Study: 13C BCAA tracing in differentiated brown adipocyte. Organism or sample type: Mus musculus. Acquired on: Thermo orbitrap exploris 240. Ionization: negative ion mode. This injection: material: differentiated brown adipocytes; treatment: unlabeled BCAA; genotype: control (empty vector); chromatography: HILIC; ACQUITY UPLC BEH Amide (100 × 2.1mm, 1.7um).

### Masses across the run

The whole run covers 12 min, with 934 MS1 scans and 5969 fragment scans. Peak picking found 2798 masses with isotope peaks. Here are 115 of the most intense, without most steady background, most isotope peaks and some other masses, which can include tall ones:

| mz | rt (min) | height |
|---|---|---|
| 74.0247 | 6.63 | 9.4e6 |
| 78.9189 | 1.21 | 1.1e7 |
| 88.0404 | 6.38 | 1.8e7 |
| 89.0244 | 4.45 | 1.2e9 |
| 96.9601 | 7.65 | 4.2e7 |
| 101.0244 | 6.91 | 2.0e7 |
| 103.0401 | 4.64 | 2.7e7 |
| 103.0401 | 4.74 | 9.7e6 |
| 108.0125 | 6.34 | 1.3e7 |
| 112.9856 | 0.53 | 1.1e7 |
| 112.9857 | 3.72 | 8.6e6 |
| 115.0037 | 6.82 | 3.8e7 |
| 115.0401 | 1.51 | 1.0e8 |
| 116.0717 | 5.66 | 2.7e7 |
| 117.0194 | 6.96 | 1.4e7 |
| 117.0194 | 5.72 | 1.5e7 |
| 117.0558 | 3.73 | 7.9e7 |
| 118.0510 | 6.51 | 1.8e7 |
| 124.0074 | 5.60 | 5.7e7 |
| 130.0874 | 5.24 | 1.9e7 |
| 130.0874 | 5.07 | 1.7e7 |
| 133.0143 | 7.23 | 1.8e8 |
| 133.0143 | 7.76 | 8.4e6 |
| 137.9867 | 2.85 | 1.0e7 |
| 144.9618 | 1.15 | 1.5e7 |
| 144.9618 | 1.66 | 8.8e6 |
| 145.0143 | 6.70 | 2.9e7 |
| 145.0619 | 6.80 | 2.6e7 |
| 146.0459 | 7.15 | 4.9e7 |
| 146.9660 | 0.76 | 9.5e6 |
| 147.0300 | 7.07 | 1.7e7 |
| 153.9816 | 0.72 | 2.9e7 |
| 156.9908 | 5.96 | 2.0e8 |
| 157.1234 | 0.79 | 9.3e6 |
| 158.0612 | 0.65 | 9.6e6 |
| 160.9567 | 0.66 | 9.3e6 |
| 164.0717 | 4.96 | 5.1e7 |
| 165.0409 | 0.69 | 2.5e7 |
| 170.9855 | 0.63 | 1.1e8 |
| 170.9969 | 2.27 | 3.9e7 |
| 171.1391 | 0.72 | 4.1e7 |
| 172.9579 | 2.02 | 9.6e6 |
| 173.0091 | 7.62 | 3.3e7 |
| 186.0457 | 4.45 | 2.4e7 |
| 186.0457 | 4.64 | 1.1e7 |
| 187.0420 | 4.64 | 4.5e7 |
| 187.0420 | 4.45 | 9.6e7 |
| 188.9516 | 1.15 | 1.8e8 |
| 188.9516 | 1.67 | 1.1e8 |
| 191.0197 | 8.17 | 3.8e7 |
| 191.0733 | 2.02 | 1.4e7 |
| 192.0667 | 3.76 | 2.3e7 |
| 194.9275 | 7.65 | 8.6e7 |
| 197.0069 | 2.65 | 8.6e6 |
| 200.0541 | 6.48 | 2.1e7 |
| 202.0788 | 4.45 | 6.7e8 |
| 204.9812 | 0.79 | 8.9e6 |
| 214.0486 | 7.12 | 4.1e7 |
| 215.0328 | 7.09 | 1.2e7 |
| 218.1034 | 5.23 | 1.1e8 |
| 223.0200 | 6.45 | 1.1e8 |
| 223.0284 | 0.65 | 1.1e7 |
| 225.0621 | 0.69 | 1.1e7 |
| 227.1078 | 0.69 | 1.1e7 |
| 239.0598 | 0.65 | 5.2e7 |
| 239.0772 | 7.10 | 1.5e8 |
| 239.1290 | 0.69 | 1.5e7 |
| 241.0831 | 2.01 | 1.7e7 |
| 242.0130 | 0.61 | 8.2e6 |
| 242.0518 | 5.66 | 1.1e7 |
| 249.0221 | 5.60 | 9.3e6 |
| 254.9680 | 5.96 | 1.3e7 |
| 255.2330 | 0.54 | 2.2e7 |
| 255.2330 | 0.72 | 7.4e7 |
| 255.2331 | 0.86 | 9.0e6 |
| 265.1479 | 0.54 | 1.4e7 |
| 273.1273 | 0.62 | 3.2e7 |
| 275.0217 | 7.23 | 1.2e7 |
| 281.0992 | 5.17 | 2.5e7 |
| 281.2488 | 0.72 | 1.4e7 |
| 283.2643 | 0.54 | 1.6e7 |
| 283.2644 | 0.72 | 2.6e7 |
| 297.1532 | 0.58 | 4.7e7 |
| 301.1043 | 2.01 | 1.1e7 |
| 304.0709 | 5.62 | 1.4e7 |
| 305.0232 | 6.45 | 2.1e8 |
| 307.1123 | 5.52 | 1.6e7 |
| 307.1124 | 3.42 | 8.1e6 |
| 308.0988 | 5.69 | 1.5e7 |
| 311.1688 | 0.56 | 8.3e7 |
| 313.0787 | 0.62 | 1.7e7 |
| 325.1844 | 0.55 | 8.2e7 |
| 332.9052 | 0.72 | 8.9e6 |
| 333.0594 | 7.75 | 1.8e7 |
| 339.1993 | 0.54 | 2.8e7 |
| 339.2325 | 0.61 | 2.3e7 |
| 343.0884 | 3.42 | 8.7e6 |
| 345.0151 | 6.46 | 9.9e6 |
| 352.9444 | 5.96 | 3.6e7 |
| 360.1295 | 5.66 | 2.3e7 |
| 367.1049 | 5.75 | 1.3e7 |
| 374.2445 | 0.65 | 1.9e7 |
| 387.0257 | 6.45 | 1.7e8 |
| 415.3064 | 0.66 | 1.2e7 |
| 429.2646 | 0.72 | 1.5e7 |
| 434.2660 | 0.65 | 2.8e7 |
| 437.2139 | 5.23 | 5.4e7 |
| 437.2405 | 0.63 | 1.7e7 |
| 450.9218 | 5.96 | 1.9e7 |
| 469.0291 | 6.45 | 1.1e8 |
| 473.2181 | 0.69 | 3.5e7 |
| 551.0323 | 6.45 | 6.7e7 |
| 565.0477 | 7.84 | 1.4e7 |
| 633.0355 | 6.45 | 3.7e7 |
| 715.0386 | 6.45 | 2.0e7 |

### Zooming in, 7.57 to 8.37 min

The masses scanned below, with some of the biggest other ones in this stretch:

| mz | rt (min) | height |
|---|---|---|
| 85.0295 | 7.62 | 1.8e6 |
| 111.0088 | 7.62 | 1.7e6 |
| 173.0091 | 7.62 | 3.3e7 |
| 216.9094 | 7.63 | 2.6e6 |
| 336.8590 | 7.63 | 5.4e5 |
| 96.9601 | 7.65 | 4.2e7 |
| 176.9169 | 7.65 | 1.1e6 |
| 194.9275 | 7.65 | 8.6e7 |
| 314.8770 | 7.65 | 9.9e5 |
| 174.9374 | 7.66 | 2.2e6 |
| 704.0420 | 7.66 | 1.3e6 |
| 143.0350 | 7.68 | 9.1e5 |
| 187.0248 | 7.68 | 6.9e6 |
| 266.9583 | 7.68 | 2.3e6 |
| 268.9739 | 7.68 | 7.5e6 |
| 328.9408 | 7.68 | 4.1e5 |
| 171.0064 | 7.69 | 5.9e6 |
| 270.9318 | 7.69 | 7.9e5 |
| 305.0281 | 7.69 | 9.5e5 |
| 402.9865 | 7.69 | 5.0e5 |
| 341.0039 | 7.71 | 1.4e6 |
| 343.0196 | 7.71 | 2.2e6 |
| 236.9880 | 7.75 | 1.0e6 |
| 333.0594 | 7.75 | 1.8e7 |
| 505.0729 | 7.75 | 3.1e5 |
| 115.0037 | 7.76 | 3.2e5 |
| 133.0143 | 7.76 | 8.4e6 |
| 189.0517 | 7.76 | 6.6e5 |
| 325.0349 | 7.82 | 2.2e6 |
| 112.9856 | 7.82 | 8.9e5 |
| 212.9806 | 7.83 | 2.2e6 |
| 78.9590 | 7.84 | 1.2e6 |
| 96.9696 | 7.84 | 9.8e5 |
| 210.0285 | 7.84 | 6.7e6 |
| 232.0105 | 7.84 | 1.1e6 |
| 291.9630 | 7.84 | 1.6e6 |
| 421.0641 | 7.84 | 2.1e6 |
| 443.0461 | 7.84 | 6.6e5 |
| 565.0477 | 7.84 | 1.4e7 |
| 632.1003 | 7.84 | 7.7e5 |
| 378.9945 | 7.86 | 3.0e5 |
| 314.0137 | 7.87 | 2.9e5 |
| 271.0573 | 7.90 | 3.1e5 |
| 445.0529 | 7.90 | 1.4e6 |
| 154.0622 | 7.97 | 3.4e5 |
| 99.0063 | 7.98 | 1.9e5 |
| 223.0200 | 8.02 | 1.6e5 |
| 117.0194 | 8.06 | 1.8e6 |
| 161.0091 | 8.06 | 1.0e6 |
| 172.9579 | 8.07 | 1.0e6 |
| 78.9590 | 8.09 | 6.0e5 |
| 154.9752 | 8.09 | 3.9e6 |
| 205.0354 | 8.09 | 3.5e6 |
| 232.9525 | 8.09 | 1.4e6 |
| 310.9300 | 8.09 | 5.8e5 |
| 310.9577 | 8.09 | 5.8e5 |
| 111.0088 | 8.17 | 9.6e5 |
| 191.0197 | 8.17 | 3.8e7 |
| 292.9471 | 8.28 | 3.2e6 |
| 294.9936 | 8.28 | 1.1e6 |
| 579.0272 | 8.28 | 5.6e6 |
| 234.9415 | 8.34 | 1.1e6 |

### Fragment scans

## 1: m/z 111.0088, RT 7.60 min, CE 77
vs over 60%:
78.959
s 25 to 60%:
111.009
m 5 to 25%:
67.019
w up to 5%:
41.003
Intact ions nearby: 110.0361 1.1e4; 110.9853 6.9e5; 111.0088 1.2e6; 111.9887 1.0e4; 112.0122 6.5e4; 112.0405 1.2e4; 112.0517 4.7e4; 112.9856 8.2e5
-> Ion C5H3O3-, likely [M-H]- of C5H4O3; structure open. Some main peaks are unassigned, so the spectrum may be mixed.

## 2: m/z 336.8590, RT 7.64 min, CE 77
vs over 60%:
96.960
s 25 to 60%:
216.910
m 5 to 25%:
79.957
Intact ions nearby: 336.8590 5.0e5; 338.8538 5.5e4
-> Likely inorganic or metal-containing ion.

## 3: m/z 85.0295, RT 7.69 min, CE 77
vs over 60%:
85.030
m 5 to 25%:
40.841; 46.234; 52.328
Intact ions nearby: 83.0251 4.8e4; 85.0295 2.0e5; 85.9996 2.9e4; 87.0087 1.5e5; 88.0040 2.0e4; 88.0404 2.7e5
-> Composition C4H5O2-; not identified further. May be an in-source fragment.

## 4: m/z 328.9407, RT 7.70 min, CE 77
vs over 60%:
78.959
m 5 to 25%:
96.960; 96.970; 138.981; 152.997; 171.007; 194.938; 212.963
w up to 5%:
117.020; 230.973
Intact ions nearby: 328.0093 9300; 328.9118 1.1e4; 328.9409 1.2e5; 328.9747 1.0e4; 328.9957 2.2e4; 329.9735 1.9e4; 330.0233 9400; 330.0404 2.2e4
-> Likely inorganic or metal-containing ion.

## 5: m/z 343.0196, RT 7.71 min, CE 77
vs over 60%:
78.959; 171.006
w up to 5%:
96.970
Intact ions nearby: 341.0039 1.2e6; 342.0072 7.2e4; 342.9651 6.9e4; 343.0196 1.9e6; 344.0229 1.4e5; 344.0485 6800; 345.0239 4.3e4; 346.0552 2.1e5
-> Tentative composition C6H17O12P2-.
Peaks: 171.006 C3H8O6P-; 96.970 H2O4P-; 78.959 O3P-

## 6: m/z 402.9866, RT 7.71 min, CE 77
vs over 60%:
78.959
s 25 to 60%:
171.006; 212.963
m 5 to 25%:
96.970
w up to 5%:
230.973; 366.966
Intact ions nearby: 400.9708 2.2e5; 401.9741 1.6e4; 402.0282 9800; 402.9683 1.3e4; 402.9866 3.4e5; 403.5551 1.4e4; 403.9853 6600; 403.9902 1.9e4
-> Likely inorganic or metal-containing ion.

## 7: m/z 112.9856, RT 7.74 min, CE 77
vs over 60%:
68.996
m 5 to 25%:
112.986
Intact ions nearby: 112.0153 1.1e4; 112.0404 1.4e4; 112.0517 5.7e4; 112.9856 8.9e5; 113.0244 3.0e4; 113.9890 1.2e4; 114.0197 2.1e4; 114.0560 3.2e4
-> [M-H]- of C2HF3O2; best candidate, uncertain: Trifluoroacetic acid, O=C(O)C(F)(F)F.
Ranked candidates for C2HF3O2 [M-H]-: Trifluoroacetic acid, O=C(O)C(F)(F)F: 60%; 2,2-difluoro-2-hydroxyacetyl fluoride, O=C(F)C(O)(F)F: 6%; 3,3,4-trifluorodioxetane, FC1OOC1(F)F: 4%; other: 30%
Peaks: 112.986 C2F3O2- precursor; 68.996 CF3- (loss of CO2)

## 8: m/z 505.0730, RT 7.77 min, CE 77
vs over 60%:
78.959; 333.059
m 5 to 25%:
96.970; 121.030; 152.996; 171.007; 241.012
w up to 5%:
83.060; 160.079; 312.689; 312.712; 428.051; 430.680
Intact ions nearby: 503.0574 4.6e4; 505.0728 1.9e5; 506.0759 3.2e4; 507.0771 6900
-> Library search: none. No confident formula.

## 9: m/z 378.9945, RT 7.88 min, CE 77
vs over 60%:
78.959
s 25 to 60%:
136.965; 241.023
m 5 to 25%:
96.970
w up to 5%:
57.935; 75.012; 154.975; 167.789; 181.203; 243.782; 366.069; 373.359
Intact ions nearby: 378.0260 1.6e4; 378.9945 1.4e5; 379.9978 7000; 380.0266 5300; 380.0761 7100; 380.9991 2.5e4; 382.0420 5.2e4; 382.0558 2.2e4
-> Likely inorganic or metal-containing ion.

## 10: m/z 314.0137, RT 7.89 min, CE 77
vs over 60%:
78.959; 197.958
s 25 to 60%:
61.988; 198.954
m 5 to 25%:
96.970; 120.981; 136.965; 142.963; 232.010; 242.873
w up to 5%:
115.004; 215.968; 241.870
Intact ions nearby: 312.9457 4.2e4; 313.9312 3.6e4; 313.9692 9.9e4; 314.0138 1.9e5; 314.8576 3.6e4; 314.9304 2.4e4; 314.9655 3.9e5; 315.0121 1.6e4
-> Likely inorganic or metal-containing ion.

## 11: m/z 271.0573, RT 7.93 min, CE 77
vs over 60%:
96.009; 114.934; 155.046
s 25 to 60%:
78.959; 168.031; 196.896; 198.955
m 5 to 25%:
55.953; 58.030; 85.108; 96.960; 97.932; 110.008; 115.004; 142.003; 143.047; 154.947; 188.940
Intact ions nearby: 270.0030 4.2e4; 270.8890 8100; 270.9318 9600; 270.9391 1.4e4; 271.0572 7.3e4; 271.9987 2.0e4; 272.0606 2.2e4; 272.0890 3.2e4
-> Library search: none. No confident formula. Low-mass fragments fit 155.046 C6H7N2O3-, 115.004 C4H3O4-, 96.009 C4H2NO2-, 58.030 C2H4NO-.

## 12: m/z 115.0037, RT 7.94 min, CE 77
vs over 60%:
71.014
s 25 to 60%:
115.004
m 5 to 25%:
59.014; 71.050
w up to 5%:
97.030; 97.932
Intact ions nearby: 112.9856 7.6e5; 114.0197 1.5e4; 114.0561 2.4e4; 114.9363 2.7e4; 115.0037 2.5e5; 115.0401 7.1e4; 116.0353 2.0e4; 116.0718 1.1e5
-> Composition C4H3O4-; not identified further. This scan alone may not settle the call.
Peaks: 115.004 C4H3O4- precursor; 71.014 C3H3O2- (loss of CO2); 59.014 C2H3O2- (loss of C2O2)

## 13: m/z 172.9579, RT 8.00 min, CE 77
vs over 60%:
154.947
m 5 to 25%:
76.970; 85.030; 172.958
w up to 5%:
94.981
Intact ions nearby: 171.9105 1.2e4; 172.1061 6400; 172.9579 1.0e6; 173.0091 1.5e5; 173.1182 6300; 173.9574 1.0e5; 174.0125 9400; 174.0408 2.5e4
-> Likely inorganic or metal-containing ion.

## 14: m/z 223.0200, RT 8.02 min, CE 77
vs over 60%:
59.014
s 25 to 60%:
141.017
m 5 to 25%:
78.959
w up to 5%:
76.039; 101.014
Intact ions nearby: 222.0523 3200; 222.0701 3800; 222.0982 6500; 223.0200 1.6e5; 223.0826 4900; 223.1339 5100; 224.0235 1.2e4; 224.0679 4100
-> Probably not a sample metabolite as such: salt cluster ion, C6H9O6Na2-.

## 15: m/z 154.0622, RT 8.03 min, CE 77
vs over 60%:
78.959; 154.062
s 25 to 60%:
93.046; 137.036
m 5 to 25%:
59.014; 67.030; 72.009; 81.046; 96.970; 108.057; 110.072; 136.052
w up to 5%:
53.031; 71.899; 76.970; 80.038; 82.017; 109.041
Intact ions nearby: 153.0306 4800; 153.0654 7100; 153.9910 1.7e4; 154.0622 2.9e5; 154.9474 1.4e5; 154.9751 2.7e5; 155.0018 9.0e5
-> Composition C6H8N3O2-; not identified further. Class: Carboxylic acids and derivatives.
Peaks: 154.062 C6H8N3O2- precursor; 137.036 C6H5N2O2- (loss of NH3); 136.052 C6H6N3O- (loss of H2O); 110.072 C5H8N3- (loss of CO2); 109.041 C5H5N2O- (loss of CH3NO); 108.057 C5H6N3- (loss of CH2O2); 93.046 C5H5N2- (loss of CH3NO2); 81.046 C4H5N2- (loss of C2H3NO2); 72.009 C2H2NO2- (loss of C4H6N2); 67.030 C3H3N2- (loss of C3H5NO2); 59.014 C2H3O2- (loss of C4H5N3)

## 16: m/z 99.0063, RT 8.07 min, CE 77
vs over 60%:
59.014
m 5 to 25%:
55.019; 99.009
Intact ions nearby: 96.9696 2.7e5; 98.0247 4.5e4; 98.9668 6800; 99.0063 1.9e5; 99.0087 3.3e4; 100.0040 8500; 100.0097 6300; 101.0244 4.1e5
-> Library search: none. No confident formula. Low-mass fragments fit 59.014 C2H3O2-.

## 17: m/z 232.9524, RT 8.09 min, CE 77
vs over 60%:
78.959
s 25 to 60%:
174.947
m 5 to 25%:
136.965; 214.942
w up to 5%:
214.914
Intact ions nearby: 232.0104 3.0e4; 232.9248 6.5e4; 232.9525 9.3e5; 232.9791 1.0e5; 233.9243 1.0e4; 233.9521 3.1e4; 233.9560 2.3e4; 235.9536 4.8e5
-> Likely inorganic or metal-containing ion.

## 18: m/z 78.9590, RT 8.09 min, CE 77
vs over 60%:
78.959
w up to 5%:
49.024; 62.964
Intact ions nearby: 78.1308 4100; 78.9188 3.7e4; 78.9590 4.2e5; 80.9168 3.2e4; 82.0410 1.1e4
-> Likely inorganic or metal-containing ion. This scan alone may not settle the call.

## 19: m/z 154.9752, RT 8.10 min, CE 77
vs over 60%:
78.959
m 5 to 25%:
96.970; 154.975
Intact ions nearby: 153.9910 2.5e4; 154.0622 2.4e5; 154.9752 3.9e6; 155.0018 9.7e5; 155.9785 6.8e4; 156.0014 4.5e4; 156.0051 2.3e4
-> [M-H]- of C2H5O6P, probably 2-Phosphoglycolic Acid, O=C(O)COP(=O)(O)O. Class: Organic phosphoric acids and derivatives.
Ranked candidates for C2H5O6P [M-H]-: 2-Phosphoglycolic Acid, O=C(O)COP(=O)(O)O: 82%; other: 18%
Peaks: 154.975 C2H4O6P- precursor; 96.970 H2O4P- dihydrogen phosphate; 78.959 O3P- metaphosphate

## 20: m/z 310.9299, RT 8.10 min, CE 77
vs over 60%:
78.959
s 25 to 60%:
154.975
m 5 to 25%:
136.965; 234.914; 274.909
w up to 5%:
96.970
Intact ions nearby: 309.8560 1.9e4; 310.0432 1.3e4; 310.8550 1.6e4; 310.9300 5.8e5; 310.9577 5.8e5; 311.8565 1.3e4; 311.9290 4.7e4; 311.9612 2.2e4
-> Likely inorganic or metal-containing ion. The spectrum may be mixed.

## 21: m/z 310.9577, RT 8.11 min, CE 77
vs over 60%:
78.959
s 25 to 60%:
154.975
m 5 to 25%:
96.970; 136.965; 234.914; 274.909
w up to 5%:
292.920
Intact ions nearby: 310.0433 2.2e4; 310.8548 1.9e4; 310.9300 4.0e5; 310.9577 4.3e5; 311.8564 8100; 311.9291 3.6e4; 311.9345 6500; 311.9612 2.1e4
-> Elutes with scan 19, and together they fit one molecule, C2H5O6P, as [M-H]- there and [2M-H]- here. Going by this scan only: Likely inorganic or metal-containing ion. The spectrum may be mixed.

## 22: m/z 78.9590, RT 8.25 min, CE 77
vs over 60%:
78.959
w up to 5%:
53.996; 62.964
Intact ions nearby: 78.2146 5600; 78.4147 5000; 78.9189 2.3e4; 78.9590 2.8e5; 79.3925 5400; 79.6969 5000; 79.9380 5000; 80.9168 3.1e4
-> Elutes with scan 19, whose fragments include this mass, so it may be a piece broken off in the ion source. Going by this scan only: Likely inorganic or metal-containing ion. This scan alone may not settle the call.

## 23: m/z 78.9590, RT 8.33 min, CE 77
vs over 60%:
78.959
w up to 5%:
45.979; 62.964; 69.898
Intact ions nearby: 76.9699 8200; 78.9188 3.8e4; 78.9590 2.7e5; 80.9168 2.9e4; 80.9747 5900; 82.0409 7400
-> This mass peaks at the same time as that of scan 19, which has this ion among its fragments, so it may be a piece formed before the scan. Going by this scan only: Likely inorganic or metal-containing ion. This scan alone may not settle the call.

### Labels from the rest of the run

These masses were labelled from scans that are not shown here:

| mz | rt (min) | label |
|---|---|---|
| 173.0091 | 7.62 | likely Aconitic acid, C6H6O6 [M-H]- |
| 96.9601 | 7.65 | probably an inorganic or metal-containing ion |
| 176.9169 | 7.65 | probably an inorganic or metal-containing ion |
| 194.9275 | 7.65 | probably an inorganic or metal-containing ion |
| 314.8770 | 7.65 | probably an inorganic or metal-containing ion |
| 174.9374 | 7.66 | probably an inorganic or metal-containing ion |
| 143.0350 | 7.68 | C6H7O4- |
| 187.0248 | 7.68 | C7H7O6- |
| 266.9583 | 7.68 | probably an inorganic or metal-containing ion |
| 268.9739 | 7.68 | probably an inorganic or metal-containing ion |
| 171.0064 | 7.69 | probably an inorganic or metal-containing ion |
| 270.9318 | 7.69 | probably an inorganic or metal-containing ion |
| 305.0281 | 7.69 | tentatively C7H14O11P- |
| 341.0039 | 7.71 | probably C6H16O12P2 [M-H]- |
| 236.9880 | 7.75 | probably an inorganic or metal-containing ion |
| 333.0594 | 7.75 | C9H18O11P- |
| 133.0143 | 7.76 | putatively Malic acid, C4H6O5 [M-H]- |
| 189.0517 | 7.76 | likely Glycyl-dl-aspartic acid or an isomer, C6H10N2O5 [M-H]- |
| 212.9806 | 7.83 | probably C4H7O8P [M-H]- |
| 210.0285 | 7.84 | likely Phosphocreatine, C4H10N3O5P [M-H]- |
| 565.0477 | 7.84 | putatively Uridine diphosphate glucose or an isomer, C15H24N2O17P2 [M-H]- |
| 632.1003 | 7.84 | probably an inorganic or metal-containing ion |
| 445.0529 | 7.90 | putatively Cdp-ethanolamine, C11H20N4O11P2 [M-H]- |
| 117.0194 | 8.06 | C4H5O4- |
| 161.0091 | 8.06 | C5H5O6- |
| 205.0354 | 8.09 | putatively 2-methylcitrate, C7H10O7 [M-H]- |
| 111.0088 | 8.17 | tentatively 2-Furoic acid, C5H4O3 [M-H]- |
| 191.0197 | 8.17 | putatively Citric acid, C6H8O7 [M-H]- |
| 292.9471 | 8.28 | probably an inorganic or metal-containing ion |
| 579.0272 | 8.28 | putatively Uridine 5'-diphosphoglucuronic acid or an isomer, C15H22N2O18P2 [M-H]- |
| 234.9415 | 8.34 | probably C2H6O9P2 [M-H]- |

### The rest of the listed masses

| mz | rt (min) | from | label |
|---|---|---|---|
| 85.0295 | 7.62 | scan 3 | probably C4H5O2- |
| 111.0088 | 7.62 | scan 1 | probably C5H4O3 [M-H]- (the spectrum may be mixed) |
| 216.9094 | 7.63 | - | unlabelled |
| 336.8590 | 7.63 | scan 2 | probably an inorganic or metal-containing ion |
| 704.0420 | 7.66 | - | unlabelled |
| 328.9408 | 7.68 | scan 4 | probably an inorganic or metal-containing ion |
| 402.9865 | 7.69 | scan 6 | probably an inorganic or metal-containing ion |
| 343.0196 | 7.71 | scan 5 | tentatively C6H17O12P2- |
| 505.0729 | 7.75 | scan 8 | unlabelled |
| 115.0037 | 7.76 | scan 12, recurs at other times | probably C4H3O4- (perhaps background, or a peak's tail) |
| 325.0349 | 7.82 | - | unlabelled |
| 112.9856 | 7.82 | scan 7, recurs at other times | tentatively Trifluoroacetic acid, C2HF3O2 [M-H]-, usually a lab contaminant (perhaps background, or a peak's tail) |
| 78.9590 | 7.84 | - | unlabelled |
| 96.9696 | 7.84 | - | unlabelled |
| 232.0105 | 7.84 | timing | probably [M+Na-2H]- of the molecule that gives 210.0285 (likely Phosphocreatine) |
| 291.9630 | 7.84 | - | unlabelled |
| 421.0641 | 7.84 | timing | probably [2M-H]- of the molecule that gives 210.0285 (likely Phosphocreatine) |
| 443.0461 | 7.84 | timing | probably [2M+Na-2H]- of the molecule that gives 210.0285 (likely Phosphocreatine) |
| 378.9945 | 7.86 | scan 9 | probably an inorganic or metal-containing ion |
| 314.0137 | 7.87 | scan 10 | probably an inorganic or metal-containing ion |
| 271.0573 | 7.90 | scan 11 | unlabelled |
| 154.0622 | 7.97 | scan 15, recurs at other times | C6H8N3O2- (perhaps background, or a peak's tail) |
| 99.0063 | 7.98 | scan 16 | unlabelled |
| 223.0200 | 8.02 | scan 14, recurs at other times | probably a salt cluster ion (perhaps background, or a peak's tail) |
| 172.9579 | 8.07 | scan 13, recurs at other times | probably an inorganic or metal-containing ion (perhaps background, or a peak's tail) |
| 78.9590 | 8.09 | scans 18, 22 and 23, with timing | probably an in-source fragment of the molecule that gives 154.9752 (likely 2-Phosphoglycolic Acid) |
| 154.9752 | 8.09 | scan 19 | likely 2-Phosphoglycolic Acid, C2H5O6P [M-H]- |
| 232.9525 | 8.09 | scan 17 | probably an inorganic or metal-containing ion |
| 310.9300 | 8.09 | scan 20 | probably an inorganic or metal-containing ion |
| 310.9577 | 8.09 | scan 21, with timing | probably [2M-H]- of the molecule that gives 154.9752 (likely 2-Phosphoglycolic Acid) |
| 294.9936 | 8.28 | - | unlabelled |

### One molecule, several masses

- At 7.84 min, 4 masses probably come from one molecule, likely Phosphocreatine (C4H10N3O5P): 210.0285 [M-H]-, 232.0105 [M+Na-2H]-, 421.0641 [2M-H]- and 443.0461 [2M+Na-2H]-.
- At 8.09 min, 3 masses probably come from one molecule, likely 2-Phosphoglycolic Acid (C2H5O6P): 154.9752 [M-H]-, 310.9577 [2M-H]- and 78.9590 fragment.